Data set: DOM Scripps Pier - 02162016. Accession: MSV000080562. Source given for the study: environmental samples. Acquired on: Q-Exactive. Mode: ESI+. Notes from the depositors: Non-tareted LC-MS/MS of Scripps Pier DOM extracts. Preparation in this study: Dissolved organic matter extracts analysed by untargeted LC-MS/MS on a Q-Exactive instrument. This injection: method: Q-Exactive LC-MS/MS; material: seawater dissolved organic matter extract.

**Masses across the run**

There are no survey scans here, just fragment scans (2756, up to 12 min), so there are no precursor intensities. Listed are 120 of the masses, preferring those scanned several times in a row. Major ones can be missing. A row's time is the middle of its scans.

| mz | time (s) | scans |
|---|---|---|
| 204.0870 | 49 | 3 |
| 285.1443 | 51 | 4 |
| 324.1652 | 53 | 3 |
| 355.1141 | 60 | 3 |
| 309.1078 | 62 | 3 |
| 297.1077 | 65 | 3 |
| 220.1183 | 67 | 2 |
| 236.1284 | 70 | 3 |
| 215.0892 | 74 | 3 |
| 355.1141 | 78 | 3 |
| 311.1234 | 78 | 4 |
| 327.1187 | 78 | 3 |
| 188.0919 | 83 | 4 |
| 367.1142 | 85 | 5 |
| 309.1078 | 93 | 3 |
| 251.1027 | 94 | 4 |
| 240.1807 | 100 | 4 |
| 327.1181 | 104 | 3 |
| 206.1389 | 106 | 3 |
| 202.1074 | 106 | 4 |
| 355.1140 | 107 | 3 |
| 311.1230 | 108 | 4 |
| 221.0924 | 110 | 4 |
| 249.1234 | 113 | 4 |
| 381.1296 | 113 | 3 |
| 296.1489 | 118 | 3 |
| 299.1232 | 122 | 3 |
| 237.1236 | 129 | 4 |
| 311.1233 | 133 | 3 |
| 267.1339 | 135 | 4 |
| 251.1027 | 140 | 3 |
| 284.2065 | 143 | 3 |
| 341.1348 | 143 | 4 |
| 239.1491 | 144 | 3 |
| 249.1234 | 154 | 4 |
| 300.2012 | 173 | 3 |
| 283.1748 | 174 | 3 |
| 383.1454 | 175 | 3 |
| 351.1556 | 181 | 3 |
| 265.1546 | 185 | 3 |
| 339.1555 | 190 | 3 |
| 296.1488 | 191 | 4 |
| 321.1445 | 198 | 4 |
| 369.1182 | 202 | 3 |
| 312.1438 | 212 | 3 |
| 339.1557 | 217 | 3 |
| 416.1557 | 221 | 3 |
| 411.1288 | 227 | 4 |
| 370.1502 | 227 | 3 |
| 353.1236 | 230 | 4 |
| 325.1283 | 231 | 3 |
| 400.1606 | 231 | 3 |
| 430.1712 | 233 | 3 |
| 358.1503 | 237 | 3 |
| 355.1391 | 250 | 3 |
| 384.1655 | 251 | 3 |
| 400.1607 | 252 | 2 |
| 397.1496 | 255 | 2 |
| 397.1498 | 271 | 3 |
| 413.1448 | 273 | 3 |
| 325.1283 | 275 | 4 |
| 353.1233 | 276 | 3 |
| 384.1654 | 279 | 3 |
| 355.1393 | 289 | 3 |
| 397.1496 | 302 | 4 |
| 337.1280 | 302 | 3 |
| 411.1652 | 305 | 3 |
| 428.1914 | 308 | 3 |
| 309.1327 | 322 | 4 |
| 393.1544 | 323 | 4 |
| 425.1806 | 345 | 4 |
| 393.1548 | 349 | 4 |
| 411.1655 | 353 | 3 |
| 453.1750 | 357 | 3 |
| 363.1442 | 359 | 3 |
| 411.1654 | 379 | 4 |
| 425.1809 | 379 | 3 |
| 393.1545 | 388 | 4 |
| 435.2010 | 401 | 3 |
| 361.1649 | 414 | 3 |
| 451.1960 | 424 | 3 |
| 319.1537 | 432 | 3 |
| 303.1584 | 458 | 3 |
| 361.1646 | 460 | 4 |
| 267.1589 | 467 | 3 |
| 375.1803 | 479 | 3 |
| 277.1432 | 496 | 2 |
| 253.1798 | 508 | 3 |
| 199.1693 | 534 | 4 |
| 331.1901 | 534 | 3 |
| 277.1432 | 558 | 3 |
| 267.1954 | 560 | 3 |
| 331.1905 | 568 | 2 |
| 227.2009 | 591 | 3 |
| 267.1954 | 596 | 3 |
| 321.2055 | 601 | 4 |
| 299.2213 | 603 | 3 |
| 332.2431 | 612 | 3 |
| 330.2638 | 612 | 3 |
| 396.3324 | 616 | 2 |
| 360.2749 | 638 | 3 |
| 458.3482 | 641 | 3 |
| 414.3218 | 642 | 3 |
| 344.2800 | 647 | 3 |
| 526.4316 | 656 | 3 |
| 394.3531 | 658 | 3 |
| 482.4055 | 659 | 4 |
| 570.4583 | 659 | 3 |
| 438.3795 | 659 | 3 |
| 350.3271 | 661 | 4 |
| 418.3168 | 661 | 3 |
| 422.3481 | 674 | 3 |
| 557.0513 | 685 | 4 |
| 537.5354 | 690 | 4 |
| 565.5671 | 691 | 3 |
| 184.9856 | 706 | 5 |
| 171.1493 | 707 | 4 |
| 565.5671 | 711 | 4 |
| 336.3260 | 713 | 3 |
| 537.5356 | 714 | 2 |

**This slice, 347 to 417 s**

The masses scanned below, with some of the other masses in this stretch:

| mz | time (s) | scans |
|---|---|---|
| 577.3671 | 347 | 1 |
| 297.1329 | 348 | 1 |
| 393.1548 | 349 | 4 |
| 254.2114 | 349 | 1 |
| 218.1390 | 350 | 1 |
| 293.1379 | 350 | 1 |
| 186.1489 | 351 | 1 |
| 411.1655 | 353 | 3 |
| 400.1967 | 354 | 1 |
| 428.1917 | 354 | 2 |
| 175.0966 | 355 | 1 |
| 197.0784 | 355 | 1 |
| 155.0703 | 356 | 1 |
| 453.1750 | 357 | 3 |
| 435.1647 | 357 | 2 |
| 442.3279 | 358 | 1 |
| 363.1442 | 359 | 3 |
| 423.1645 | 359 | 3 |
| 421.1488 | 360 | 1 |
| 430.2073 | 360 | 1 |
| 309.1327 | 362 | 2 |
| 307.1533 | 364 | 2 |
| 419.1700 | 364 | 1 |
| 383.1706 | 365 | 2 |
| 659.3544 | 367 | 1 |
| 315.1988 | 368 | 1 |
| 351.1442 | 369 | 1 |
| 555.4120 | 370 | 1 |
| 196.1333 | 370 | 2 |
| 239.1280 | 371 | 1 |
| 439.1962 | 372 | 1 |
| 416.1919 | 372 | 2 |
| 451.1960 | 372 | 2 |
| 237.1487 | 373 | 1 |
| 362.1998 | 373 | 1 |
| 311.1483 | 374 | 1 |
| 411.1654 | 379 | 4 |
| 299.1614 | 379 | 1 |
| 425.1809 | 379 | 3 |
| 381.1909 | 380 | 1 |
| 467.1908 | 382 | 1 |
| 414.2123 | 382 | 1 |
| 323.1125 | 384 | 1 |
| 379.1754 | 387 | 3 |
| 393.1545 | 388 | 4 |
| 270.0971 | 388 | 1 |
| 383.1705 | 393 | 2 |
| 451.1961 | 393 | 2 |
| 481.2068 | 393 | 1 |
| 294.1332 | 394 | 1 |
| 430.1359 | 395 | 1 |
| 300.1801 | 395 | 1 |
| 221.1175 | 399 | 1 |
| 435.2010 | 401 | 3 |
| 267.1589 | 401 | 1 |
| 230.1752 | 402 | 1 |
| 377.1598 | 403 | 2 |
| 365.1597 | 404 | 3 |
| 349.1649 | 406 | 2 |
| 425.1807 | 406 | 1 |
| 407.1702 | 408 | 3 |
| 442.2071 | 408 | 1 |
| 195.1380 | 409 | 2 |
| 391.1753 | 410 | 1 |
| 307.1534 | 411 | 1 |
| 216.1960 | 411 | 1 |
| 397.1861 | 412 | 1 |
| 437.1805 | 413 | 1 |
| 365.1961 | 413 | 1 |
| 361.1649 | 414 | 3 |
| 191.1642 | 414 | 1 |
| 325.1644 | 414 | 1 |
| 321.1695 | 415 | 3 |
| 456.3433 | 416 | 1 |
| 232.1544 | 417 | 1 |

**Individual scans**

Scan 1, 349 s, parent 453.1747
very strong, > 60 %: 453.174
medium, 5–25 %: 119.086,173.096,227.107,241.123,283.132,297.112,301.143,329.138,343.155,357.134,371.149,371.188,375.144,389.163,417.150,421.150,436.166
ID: Ion formula probably C22H29O10+.
Fragment ions: 119.086 = C9H11+ | 173.096 = C12H13O+ | 227.107 = C15H15O2+ | 241.123 = C16H17O2+ | 283.132 = C18H19O3+ (loss of C4H10O7) | 301.143 = C18H21O4+ (loss of C4H8O6) | 329.138 = C19H21O5+ (loss of C3H8O5) | 343.155 = C20H23O5+ (loss of C2H6O5) | 357.134 = C20H21O6+ | 371.149 = C21H23O6+ | 375.144 = C20H23O7+ (loss of C2H6O3) | 421.150 = C21H25O9+ (loss of CH4O) | 453.174 = precursor

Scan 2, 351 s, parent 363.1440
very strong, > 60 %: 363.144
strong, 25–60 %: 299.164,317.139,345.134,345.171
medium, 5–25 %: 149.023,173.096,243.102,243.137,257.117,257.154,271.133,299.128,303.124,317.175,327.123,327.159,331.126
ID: C19H23O7+; most likely C19H22O7 as [M+H]+. No structure assigned.
Fragment ions: 149.023 = C8H5O3+ | 173.096 = C12H13O+ (loss of C7H10O6) | 243.102 = C15H15O3+ (loss of C4H8O4) | 257.117 = C16H17O3+ (loss of C3H6O4) | 257.154 = C17H21O2+ (loss of C2H2O5) | 271.133 = C17H19O3+ (loss of C2H4O4) | 299.128 = C18H19O4+ (loss of CH2O2 + H2O) | 303.124 = C17H19O5+ (loss of C2H4O2) | 317.139 = C18H21O5+ (loss of CH2O2) | 327.123 = C19H19O5+ (loss of 2 H2O) | 345.134 = C19H21O6+ (loss of H2O) | 363.144 = precursor

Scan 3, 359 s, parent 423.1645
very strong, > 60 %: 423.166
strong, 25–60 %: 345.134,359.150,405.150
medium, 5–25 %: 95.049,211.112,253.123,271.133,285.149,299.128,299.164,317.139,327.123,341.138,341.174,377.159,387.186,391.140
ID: Ion formula probably C21H27O9+. This scan alone may not settle the call.
Fragment ions: 95.049 = C6H7O+ | 211.112 = C15H15O+ | 253.123 = C17H17O2+ (loss of C4H10O7) | 271.133 = C17H19O3+ (loss of C4H8O6) | 285.149 = C18H21O3+ (loss of C3H6O6) | 299.128 = C18H19O4+ (loss of C3H8O5) | 299.164 = C19H23O3+ (loss of C2H4O6) | 317.139 = C18H21O5+ (loss of C3H6O4) | 327.123 = C19H19O5+ | 341.138 = C20H21O5+ | 345.134 = C19H21O6+ (loss of C2H6O3) | 359.150 = C20H23O6+ (loss of CH2O2 + H2O) | 377.159 = C20H25O7+ (loss of CH2O2) | 391.140 = C20H23O8+ (loss of CH4O) | 423.166 = precursor

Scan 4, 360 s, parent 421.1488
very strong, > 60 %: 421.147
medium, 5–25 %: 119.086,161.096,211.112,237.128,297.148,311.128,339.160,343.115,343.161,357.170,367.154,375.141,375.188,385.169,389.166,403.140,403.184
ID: Ion formula probably C21H25O9+. The call may need more than this one scan.
Fragment ions: 119.086 = C9H11+ | 161.096 = C11H13O+ | 211.112 = C15H15O+ | 237.128 = C17H17O+ (loss of C4H8O8) | 297.148 = C19H21O3+ (loss of C2H4O6) | 311.128 = C19H19O4+ (loss of C2H6O5) | 403.140 = C21H23O8+ (loss of H2O) | 421.147 = precursor

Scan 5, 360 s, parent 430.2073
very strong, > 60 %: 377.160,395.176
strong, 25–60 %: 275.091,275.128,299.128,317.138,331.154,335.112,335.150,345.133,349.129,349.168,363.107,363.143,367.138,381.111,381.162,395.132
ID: C20H32NO9+; most likely C20H28O9 as [M+NH4]+. No structure assigned. This scan alone may not settle the call.
Fragment ions: 299.128 = C18H19O4+ | 317.138 = C18H21O5+ | 331.154 = C19H23O5+ | 335.112 = C17H19O7+ | 335.150 = C18H23O6+ | 345.133 = C19H21O6+ | 349.129 = C18H21O7+ | 367.138 = C18H23O8+ | 377.160 = C20H25O7+ (loss of 2 H2O + NH3)

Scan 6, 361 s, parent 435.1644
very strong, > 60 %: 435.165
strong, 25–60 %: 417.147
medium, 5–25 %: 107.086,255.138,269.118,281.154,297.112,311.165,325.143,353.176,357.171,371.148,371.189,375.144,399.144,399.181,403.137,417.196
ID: C22H27O9+; most likely C22H26O9 as [M+H]+. No structure assigned. This scan alone may not settle the call.
Fragment ions: 107.086 = C8H11+ | 255.138 = C17H19O2+ (loss of C5H8O7) | 269.118 = C17H17O3+ (loss of C5H10O6) | 281.154 = C19H21O2+ (loss of C3H6O7) | 297.112 = C18H17O4+ (loss of C4H10O5) | 311.165 = C20H23O3+ (loss of C2H4O6) | 325.143 = C20H21O4+ (loss of C2H6O5) | 357.171 = C21H25O5+ (loss of CH2O4) | 371.148 = C21H23O6+ (loss of CH2O2 + H2O) | 375.144 = C20H23O7+ (loss of C2H4O2) | 399.144 = C22H23O7+ (loss of 2 H2O) | 435.165 = precursor

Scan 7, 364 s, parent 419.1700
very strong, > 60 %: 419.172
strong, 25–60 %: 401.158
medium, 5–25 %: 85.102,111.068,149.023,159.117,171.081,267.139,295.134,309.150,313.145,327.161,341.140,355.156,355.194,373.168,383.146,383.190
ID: Composition C22H27O8+; not identified further.
Fragment ions: 85.102 = C6H13+ | 149.023 = C8H5O3+ | 159.117 = C12H15+ | 171.081 = C12H11O+ | 267.139 = C18H19O2+ (loss of C4H8O6) | 295.134 = C19H19O3+ (loss of C3H8O5) | 309.150 = C20H21O3+ (loss of C2H6O5) | 313.145 = C19H21O4+ (loss of C3H6O4) | 327.161 = C20H23O4+ (loss of C2H4O4) | 341.140 = C20H21O5+ (loss of C2H6O3) | 355.156 = C21H23O5+ (loss of CH2O2 + H2O) | 419.172 = precursor

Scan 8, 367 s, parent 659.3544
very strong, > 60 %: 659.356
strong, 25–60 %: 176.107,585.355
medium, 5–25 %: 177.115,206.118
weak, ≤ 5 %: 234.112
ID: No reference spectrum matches. Ranked ion formulas (unconfirmed): C35H51N2O10+, score 0.20. Mass differences fit C2H2O3 to 585.355.

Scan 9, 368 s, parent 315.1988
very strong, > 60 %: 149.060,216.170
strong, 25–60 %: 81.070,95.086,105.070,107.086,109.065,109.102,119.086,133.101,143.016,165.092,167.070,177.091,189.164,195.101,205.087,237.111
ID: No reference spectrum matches. No confident formula. By mass alone: 109.102 C8H13+, 109.065 C7H9O+, 107.086 C8H11+, 105.070 C8H9+, 95.086 C7H11+, 81.070 C6H9+.

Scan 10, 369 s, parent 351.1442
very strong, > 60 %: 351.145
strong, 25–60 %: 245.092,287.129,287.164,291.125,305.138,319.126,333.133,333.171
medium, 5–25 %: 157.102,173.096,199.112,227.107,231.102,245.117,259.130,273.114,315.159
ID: C18H23O7+; most likely C18H22O7 as [M+H]+. No structure assigned.
Fragment ions: 157.102 = C12H13+ (loss of C6H10O7) | 173.096 = C12H13O+ (loss of C6H10O6) | 199.112 = C14H15O+ (loss of C4H8O6) | 227.107 = C15H15O2+ (loss of C3H8O5) | 231.102 = C14H15O3+ (loss of C4H8O4) | 245.117 = C15H17O3+ (loss of C3H6O4) | 287.129 = C17H19O4+ (loss of CH2O2 + H2O) | 305.138 = C17H21O5+ (loss of CH2O2) | 333.133 = C18H21O6+ (loss of H2O) | 351.145 = precursor

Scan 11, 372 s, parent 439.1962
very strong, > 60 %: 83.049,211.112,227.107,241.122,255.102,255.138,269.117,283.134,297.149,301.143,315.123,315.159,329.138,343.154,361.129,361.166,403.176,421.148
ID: Ion formula probably C22H31O9+.
Fragment ions: 83.049 = C5H7O+ | 211.112 = C15H15O+ | 227.107 = C15H15O2+ | 241.122 = C16H17O2+ (loss of C6H14O7) | 255.138 = C17H19O2+ (loss of C5H12O7) | 297.149 = C19H21O3+ | 301.143 = C18H21O4+ (loss of C4H10O5) | 315.159 = C19H23O4+ (loss of C3H8O5) | 329.138 = C19H21O5+ | 343.154 = C20H23O5+ | 361.129 = C19H21O7+ | 361.166 = C20H25O6+ (loss of C2H6O3) | 403.176 = C22H27O7+ (loss of 2 H2O)

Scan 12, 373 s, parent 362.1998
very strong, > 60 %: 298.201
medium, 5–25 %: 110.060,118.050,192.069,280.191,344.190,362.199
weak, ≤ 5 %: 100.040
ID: C17H32NO5S+; most likely C17H31NO5S as [M+H]+. No structure assigned. Another ion of the same compound would help confirm this.
Fragment ions: 100.040 = C4H6NO2+ | 110.060 = C6H8NO+ | 118.050 = C4H8NO3+ | 192.069 = C7H14NO3S+ (loss of C10H18O2) | 280.191 = C16H26NO3+ | 298.201 = C16H28NO4+ (loss of CH4OS) | 344.190 = C17H30NO4S+ (loss of H2O) | 362.199 = precursor

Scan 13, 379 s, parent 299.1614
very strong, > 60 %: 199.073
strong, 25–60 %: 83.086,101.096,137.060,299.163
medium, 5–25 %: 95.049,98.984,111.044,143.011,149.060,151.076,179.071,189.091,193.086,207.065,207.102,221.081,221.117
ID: [M+H]+ of C12H27O6P; probably Bis(2-butoxyethyl) hydrogen phosphate, CCCCOCCOP(=O)(O)OCCOCCCC or a near isomer.
Structure candidates for C12H27O6P [M+H]+, most likely first: Bis(2-butoxyethyl) hydrogen phosphate, CCCCOCCOP(=O)(O)OCCOCCCC 0.42 | not listed 0.58
Fragment ions: 83.086 = C6H11+ | 95.049 = C6H7O+ | 98.984 = H4O4P+ | 101.096 = C6H13O+ (loss of C6H15O5P) | 111.044 = C6H7O2+ | 137.060 = C8H9O2+ | 143.011 = C2H8O5P+ (loss of C10H20O) | 149.060 = C9H9O2+ | 151.076 = C9H11O2+ | 199.073 = C6H16O5P+ (loss of C6H12O) | 299.163 = precursor

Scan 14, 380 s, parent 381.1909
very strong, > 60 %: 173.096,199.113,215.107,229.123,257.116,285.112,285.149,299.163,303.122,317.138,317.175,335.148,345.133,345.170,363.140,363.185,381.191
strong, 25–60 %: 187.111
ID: C20H29O7+; most likely C20H28O7 as [M+H]+. No structure assigned.
Fragment ions: 173.096 = C12H13O+ | 187.111 = C13H15O+ (loss of C7H14O6) | 199.113 = C14H15O+ (loss of C6H14O6) | 215.107 = C14H15O2+ (loss of C6H14O5) | 229.123 = C15H17O2+ (loss of C5H12O5) | 285.112 = C17H17O4+ | 285.149 = C18H21O3+ | 299.163 = C19H23O3+ | 303.122 = C17H19O5+ | 317.138 = C18H21O5+ | 317.175 = C19H25O4+ (loss of CH2O2 + H2O) | 335.148 = C18H23O6+ (loss of C2H6O) | 345.170 = C20H25O5+ (loss of 2 H2O) | 381.191 = precursor

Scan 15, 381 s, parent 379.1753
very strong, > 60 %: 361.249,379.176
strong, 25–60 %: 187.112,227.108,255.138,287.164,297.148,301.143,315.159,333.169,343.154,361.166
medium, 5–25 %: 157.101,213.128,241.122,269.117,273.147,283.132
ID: C20H27O7+; most likely C20H26O7 as [M+H]+. No structure assigned.
Fragment ions: 157.101 = C12H13+ | 187.112 = C13H15O+ (loss of C7H12O6) | 213.128 = C15H17O+ (loss of C5H10O6) | 227.108 = C15H15O2+ (loss of C5H12O5) | 241.122 = C16H17O2+ (loss of C4H10O5) | 255.138 = C17H19O2+ (loss of C3H8O5) | 269.117 = C17H17O3+ | 283.132 = C18H19O3+ | 287.164 = C18H23O3+ (loss of C2H4O4) | 297.148 = C19H21O3+ | 301.143 = C18H21O4+ (loss of C2H6O3) | 315.159 = C19H23O4+ (loss of CH2O2 + H2O) | 333.169 = C19H25O5+ (loss of CH2O2) | 343.154 = C20H23O5+ (loss of 2 H2O) | 361.166 = C20H25O6+ (loss of H2O) | 379.176 = precursor

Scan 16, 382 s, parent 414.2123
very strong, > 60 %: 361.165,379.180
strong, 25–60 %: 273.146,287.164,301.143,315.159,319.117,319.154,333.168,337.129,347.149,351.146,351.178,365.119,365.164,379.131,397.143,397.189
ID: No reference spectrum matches. No confident formula.

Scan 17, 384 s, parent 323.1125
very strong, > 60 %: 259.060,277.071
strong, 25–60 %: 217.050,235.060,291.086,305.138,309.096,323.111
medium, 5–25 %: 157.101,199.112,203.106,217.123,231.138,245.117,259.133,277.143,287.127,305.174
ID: C16H19O7+; most likely C16H18O7 as [M+H]+. No structure assigned.
Fragment ions: 157.101 = C12H13+ (loss of C4H6O7) | 199.112 = C14H15O+ (loss of C2H4O6) | 203.106 = C13H15O2+ (loss of C3H4O5) | 217.050 = C12H9O4+ (loss of C4H10O3) | 217.123 = C14H17O2+ (loss of C2H2O5) | 235.060 = C12H11O5+ (loss of C4H8O2) | 245.117 = C15H17O3+ (loss of CH2O4) | 259.060 = C14H11O5+ | 277.071 = C14H13O6+ (loss of C2H6O) | 291.086 = C15H15O6+ (loss of CH4O) | 309.096 = C15H17O7+ (loss of CH2) | 323.111 = precursor

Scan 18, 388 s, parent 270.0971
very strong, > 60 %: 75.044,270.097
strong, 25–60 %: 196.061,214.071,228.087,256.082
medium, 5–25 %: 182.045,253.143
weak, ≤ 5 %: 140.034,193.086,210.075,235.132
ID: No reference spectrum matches. Ranked ion formulas (unconfirmed): C12H16NO6+, score 0.67. If C12H16NO6+: assigned product ions: 256.082 C11H14NO6+, 228.087 C10H14NO5+, 214.071 C9H12NO5+, 196.061 C9H10NO4+, 193.086 C11H13O3+, 182.045 C8H8NO4+, 140.034 C6H6NO3+, 75.044 C3H7O2+. Mass differences fit C2H2O to 228.087.

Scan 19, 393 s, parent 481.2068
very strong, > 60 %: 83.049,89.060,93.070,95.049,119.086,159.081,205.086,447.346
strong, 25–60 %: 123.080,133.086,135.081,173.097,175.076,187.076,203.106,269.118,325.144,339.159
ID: Ion formula probably C24H33O10+. Another ion of the same compound would help confirm this.
Fragment ions: 83.049 = C5H7O+ | 89.060 = C4H9O2+ | 93.070 = C7H9+ | 95.049 = C6H7O+ | 119.086 = C9H11+ | 123.080 = C8H11O+ | 133.086 = C6H13O3+ | 135.081 = C9H11O+ | 159.081 = C11H11O+ | 173.097 = C12H13O+ | 175.076 = C11H11O2+ | 187.076 = C12H11O2+ | 203.106 = C13H15O2+ | 205.086 = C12H13O3+ | 269.118 = C17H17O3+ | 339.159 = C21H23O4+

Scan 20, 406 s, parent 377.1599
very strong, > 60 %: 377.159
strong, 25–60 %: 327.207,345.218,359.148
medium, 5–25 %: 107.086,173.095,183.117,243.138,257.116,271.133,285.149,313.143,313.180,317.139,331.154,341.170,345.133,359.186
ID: C20H25O7+; most likely C20H24O7 as [M+H]+. No structure assigned.
Fragment ions: 107.086 = C8H11+ | 173.095 = C12H13O+ | 183.117 = C14H15+ (loss of C6H10O7) | 243.138 = C16H19O2+ (loss of C4H6O5) | 271.133 = C17H19O3+ (loss of C3H6O4) | 285.149 = C18H21O3+ (loss of C2H4O4) | 313.143 = C19H21O4+ (loss of CH2O2 + H2O) | 317.139 = C18H21O5+ (loss of C2H4O2) | 331.154 = C19H23O5+ (loss of CH2O2) | 345.133 = C19H21O6+ (loss of CH4O) | 359.148 = C20H23O6+ (loss of H2O) | 377.159 = precursor

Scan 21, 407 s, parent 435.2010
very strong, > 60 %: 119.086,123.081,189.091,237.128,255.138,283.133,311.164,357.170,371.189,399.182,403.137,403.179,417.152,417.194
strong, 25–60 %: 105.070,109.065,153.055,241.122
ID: Ion formula probably C23H31O8+.
Fragment ions: 105.070 = C8H9+ | 109.065 = C7H9O+ | 119.086 = C9H11+ | 123.081 = C8H11O+ | 153.055 = C8H9O3+ | 189.091 = C12H13O2+ | 237.128 = C17H17O+ (loss of C6H14O7) | 241.122 = C16H17O2+ (loss of C7H14O6) | 255.138 = C17H19O2+ (loss of C6H12O6) | 283.133 = C18H19O3+ (loss of C5H12O5) | 311.164 = C20H23O3+ (loss of C3H8O5) | 357.170 = C21H25O5+ (loss of C2H6O3) | 399.182 = C23H27O6+ (loss of 2 H2O)

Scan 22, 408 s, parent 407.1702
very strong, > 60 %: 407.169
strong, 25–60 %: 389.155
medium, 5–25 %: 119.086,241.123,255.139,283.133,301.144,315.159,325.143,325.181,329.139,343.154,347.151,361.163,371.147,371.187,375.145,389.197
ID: C21H27O8+; most likely C21H26O8 as [M+H]+. No structure assigned.
Fragment ions: 119.086 = C9H11+ | 241.123 = C16H17O2+ (loss of C5H10O6) | 255.139 = C17H19O2+ (loss of C4H8O6) | 283.133 = C18H19O3+ (loss of C3H8O5) | 301.144 = C18H21O4+ (loss of C3H6O4) | 315.159 = C19H23O4+ (loss of C2H4O4) | 325.143 = C20H21O4+ | 329.139 = C19H21O5+ (loss of C2H6O3) | 343.154 = C20H23O5+ (loss of CH2O2 + H2O) | 347.151 = C19H23O6+ (loss of C2H4O2) | 375.145 = C20H23O7+ (loss of CH4O) | 407.169 = precursor

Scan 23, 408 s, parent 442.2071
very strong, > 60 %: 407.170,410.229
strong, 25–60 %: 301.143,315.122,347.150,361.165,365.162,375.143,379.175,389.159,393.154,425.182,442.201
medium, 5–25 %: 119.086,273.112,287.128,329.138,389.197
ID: C21H32NO9+; most likely C21H28O9 as [M+NH4]+. No structure assigned.
Fragment ions: 119.086 = C9H11+ | 301.143 = C18H21O4+ | 315.122 = C18H19O5+ | 329.138 = C19H21O5+ | 347.150 = C19H23O6+ | 361.165 = C20H25O6+ | 365.162 = C19H25O7+ (loss of C2H7NO2) | 379.175 = C20H27O7+ (loss of CH5NO2) | 389.159 = C21H25O7+ (loss of 2 H2O + NH3) | 393.154 = C20H25O8+ | 407.170 = C21H27O8+ (loss of H2O + NH3) | 425.182 = C21H29O9+ (loss of NH3)

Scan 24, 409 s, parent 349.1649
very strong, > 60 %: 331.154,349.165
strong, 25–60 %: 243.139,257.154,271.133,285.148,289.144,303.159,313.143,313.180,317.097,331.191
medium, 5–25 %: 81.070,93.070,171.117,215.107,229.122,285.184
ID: C19H25O6+; most likely C19H24O6 as [M+H]+. No structure assigned.
Fragment ions: 81.070 = C6H9+ | 93.070 = C7H9+ | 171.117 = C13H15+ (loss of C6H10O6) | 215.107 = C14H15O2+ (loss of C5H10O4) | 229.122 = C15H17O2+ (loss of C4H8O4) | 243.139 = C16H19O2+ (loss of C3H6O4) | 257.154 = C17H21O2+ (loss of C2H4O4) | 271.133 = C17H19O3+ (loss of C2H6O3) | 285.148 = C18H21O3+ (loss of CH2O2 + H2O) | 289.144 = C17H21O4+ (loss of C2H4O2) | 303.159 = C18H23O4+ (loss of CH2O2) | 313.143 = C19H21O4+ (loss of 2 H2O) | 331.154 = C19H23O5+ (loss of H2O) | 349.165 = precursor

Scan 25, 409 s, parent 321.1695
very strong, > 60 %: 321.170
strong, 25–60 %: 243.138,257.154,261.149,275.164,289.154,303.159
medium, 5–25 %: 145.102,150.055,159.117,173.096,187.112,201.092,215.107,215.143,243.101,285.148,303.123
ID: C18H25O5+; most likely C18H24O5 as [M+H]+. No structure assigned.
Fragment ions: 145.102 = C11H13+ (loss of C7H12O5) | 159.117 = C12H15+ (loss of C6H10O5) | 173.096 = C12H13O+ (loss of C6H12O4) | 187.112 = C13H15O+ (loss of C5H10O4) | 201.092 = C13H13O2+ (loss of C5H12O3) | 215.107 = C14H15O2+ (loss of C4H10O3) | 215.143 = C15H19O+ (loss of C3H6O4) | 243.101 = C15H15O3+ | 243.138 = C16H19O2+ (loss of C2H6O3) | 257.154 = C17H21O2+ (loss of CH2O2 + H2O) | 261.149 = C16H21O3+ (loss of C2H4O2) | 275.164 = C17H23O3+ (loss of CH2O2) | 285.148 = C18H21O3+ (loss of 2 H2O) | 303.159 = C18H23O4+ (loss of H2O) | 321.170 = precursor

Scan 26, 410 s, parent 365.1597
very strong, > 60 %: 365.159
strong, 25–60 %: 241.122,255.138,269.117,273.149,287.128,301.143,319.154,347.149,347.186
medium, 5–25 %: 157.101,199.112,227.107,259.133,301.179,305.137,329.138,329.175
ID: C19H25O7+; most likely C19H24O7 as [M+H]+. No structure assigned.
Fragment ions: 157.101 = C12H13+ | 199.112 = C14H15O+ (loss of C5H10O6) | 227.107 = C15H15O2+ (loss of C4H10O5) | 241.122 = C16H17O2+ (loss of C3H8O5) | 255.138 = C17H19O2+ (loss of C2H6O5) | 259.133 = C16H19O3+ (loss of C3H6O4) | 269.117 = C17H17O3+ | 273.149 = C17H21O3+ (loss of C2H4O4) | 287.128 = C17H19O4+ (loss of C2H6O3) | 301.143 = C18H21O4+ (loss of CH2O2 + H2O) | 305.137 = C17H21O5+ (loss of C2H4O2) | 319.154 = C18H23O5+ (loss of CH2O2) | 329.138 = C19H21O5+ (loss of 2 H2O) | 347.149 = C19H23O6+ (loss of H2O) | 365.159 = precursor

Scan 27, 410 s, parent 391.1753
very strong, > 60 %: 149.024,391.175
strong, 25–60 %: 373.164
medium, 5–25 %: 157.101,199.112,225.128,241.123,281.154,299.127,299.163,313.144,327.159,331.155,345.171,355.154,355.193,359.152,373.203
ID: [M+H]+ of C21H26O7; best candidate, uncertain: Salvinorin B, COC(=O)C1CC(O)C(=O)C2C1(C)CCC1C(=O)OC(c3ccoc3)CC12C.
Structure candidates for C21H26O7 [M+H]+, most likely first: Salvinorin B, COC(=O)C1CC(O)C(=O)C2C1(C)CCC1C(=O)OC(c3ccoc3)CC12C 0.67 | CC12CCC3C(=O)OC(c4ccoc4)CC3(C)C1C(=O)C(O)CC2C(=O)CO 0.05 | not listed 0.28
Fragment ions: 149.024 = C8H5O3+ | 157.101 = C12H13+ | 199.112 = C14H15O+ (loss of C7H12O6) | 225.128 = C16H17O+ (loss of C5H10O6) | 241.123 = C16H17O2+ (loss of C5H10O5) | 281.154 = C19H21O2+ (loss of C2H6O5) | 313.144 = C19H21O4+ (loss of C2H6O3) | 327.159 = C20H23O4+ (loss of CH2O2 + H2O) | 331.155 = C19H23O5+ (loss of C2H4O2) | 345.171 = C20H25O5+ (loss of CH2O2) | 355.154 = C21H23O5+ (loss of 2 H2O) | 373.164 = C21H25O6+ (loss of H2O) | 391.175 = precursor

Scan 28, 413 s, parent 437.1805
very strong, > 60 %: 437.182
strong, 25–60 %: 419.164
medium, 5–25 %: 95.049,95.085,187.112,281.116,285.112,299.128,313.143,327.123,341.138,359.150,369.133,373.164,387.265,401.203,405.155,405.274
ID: C22H29O9+; most likely C22H28O9 as [M+H]+. No structure assigned.
Structure candidates for C22H28O9 [M+H]+, most likely first: holocanthone, CC(=O)OC1C(=O)OC2CC3C(C)=CC(=O)C(O)C3(C)C3C4(O)OCC23C1C(C)C4O 0.37 | COC(=O)C(CC(=O)O)C1(C)CCC2C(=O)OC(c3ccoc3)CC2(C)C1C(=O)OC 0.07 | COC(=O)CC(C(=O)OC)C1(C)CCC2C(=O)OC(c3ccoc3)CC2C1C(=O)OC 0.06 | not listed 0.50
Fragment ions: 95.049 = C6H7O+ | 95.085 = C7H11+ | 187.112 = C13H15O+ | 285.112 = C17H17O4+ (loss of C5H12O5) | 299.128 = C18H19O4+ (loss of C4H10O5) | 313.143 = C19H21O4+ (loss of C3H8O5) | 327.123 = C19H19O5+ | 341.138 = C20H21O5+ | 359.150 = C20H23O6+ (loss of C2H6O3) | 369.133 = C21H21O6+ | 373.164 = C21H25O6+ (loss of CH2O2 + H2O) | 405.155 = C21H25O8+ (loss of CH4O) | 437.182 = precursor

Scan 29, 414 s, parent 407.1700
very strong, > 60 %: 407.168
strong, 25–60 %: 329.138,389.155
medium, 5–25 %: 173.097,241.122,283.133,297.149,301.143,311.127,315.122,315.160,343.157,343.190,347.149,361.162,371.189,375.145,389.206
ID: C21H27O8+; most likely C21H26O8 as [M+H]+. No structure assigned. This scan alone may not settle the call.
Fragment ions: 173.097 = C12H13O+ | 283.133 = C18H19O3+ (loss of C3H8O5) | 297.149 = C19H21O3+ (loss of C2H6O5) | 301.143 = C18H21O4+ (loss of C3H6O4) | 311.127 = C19H19O4+ | 315.122 = C18H19O5+ (loss of C3H8O3) | 315.160 = C19H23O4+ (loss of C2H4O4) | 329.138 = C19H21O5+ (loss of C2H6O3) | 347.149 = C19H23O6+ (loss of C2H4O2) | 375.145 = C20H23O7+ (loss of CH4O) | 407.168 = precursor

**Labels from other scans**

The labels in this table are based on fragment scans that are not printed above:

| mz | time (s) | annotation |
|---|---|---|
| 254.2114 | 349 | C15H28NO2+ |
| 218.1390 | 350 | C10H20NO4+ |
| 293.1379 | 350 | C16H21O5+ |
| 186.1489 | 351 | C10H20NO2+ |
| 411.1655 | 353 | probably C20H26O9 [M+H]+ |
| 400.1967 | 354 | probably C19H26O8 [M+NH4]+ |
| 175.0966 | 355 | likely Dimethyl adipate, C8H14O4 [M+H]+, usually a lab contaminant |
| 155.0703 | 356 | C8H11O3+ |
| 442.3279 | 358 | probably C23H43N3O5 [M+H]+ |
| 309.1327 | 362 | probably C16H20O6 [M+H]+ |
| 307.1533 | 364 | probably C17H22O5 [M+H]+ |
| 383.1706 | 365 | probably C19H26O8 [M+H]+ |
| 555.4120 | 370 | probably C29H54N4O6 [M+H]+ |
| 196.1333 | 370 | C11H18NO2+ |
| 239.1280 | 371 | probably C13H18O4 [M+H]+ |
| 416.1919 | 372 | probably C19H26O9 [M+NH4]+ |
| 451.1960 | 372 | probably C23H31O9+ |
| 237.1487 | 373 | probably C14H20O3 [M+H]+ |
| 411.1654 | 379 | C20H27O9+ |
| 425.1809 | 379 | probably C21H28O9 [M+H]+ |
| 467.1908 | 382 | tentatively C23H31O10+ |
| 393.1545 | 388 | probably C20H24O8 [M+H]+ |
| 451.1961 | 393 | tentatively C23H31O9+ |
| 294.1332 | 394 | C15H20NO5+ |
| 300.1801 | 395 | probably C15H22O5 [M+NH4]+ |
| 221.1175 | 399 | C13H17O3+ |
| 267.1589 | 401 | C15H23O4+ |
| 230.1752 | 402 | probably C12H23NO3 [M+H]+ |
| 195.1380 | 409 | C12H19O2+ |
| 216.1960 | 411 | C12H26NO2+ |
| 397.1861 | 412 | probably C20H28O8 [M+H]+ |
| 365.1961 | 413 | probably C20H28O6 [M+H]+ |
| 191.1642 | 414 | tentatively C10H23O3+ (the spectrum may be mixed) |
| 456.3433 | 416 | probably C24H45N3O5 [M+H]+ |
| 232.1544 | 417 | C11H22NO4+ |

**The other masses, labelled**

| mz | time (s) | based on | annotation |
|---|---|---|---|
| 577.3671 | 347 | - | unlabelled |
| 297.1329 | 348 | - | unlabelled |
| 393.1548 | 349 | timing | probably [M+H-H2O]+ of the molecule that gives 411.1655 (C20H26O9) |
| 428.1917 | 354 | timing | probably [M+NH4]+ of the molecule that gives 411.1655 (C20H26O9) |
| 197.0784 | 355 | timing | probably [M+Na]+ of the molecule that gives 175.0966 (likely Dimethyl adipate), usually a lab contaminant |
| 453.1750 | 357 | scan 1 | tentatively C22H29O10+ |
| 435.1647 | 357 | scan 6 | probably C22H26O9 [M+H]+ |
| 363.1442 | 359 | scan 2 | probably C19H22O7 [M+H]+ |
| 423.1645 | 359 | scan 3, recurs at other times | tentatively C21H27O9+ (perhaps background, or a peak's tail) |
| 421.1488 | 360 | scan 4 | tentatively C21H25O9+ |
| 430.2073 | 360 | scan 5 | probably C20H28O9 [M+NH4]+ |
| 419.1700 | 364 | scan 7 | C22H27O8+ |
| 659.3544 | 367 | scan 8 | unlabelled |
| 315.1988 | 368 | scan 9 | unlabelled |
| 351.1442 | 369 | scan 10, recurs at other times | probably C18H22O7 [M+H]+ (perhaps background, or a peak's tail) |
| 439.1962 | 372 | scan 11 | tentatively C22H31O9+ |
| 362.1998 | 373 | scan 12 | probably C17H31NO5S [M+H]+ |
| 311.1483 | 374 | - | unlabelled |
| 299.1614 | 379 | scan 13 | likely Bis(2-butoxyethyl) hydrogen phosphate or an isomer, C12H27O6P [M+H]+, usually a lab contaminant |
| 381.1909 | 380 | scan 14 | probably C20H28O7 [M+H]+ |
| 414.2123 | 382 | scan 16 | unlabelled |
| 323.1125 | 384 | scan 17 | probably C16H18O7 [M+H]+ |
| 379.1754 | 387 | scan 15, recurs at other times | probably C20H26O7 [M+H]+ (perhaps background, or a peak's tail) |
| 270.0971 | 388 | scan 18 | unlabelled |
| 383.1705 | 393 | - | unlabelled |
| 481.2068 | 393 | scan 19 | tentatively C24H33O10+ |
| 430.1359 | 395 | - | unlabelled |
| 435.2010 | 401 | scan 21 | tentatively C23H31O8+ |
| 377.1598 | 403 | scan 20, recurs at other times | probably C20H24O7 [M+H]+ (perhaps background, or a peak's tail) |
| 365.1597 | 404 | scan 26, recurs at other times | probably C19H24O7 [M+H]+ (perhaps background, or a peak's tail) |
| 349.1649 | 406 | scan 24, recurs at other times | probably C19H24O6 [M+H]+ (perhaps background, or a peak's tail) |
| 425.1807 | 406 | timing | probably [M+H]+ of the molecule that gives 442.2071 (C21H28O9) |
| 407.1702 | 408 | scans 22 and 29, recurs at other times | probably C21H26O8 [M+H]+ (perhaps background, or a peak's tail) |
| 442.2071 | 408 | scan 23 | probably C21H28O9 [M+NH4]+ |
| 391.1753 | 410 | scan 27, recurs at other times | tentatively Salvinorin B, C21H26O7 [M+H]+ (perhaps background, or a peak's tail) |
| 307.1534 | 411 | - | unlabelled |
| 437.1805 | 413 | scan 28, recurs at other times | probably C22H28O9 [M+H]+ (perhaps background, or a peak's tail) |
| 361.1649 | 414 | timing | probably [M+H-2H2O]+ of the molecule that gives 397.1861 (C20H28O8) |
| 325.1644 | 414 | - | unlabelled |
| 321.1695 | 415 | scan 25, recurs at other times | probably C18H24O5 [M+H]+ (perhaps background, or a peak's tail) |

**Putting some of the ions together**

- At 353 s, 3 masses probably come from one molecule, C20H26O9: 411.1655 [M+H]+, 428.1917 [M+NH4]+ and 393.1548 [M+H-H2O]+.
- At 355 s, 2 masses probably come from one molecule, likely Dimethyl adipate (C8H14O4), usually a lab contaminant: 175.0966 [M+H]+ and 197.0784 [M+Na]+.
- At 408 s, 2 masses probably come from one molecule, C21H28O9: 442.2071 [M+NH4]+ and 425.1807 [M+H]+.
- At 412 s, 2 masses probably come from one molecule, C20H28O8: 397.1861 [M+H]+ and 361.1649 [M+H-2H2O]+.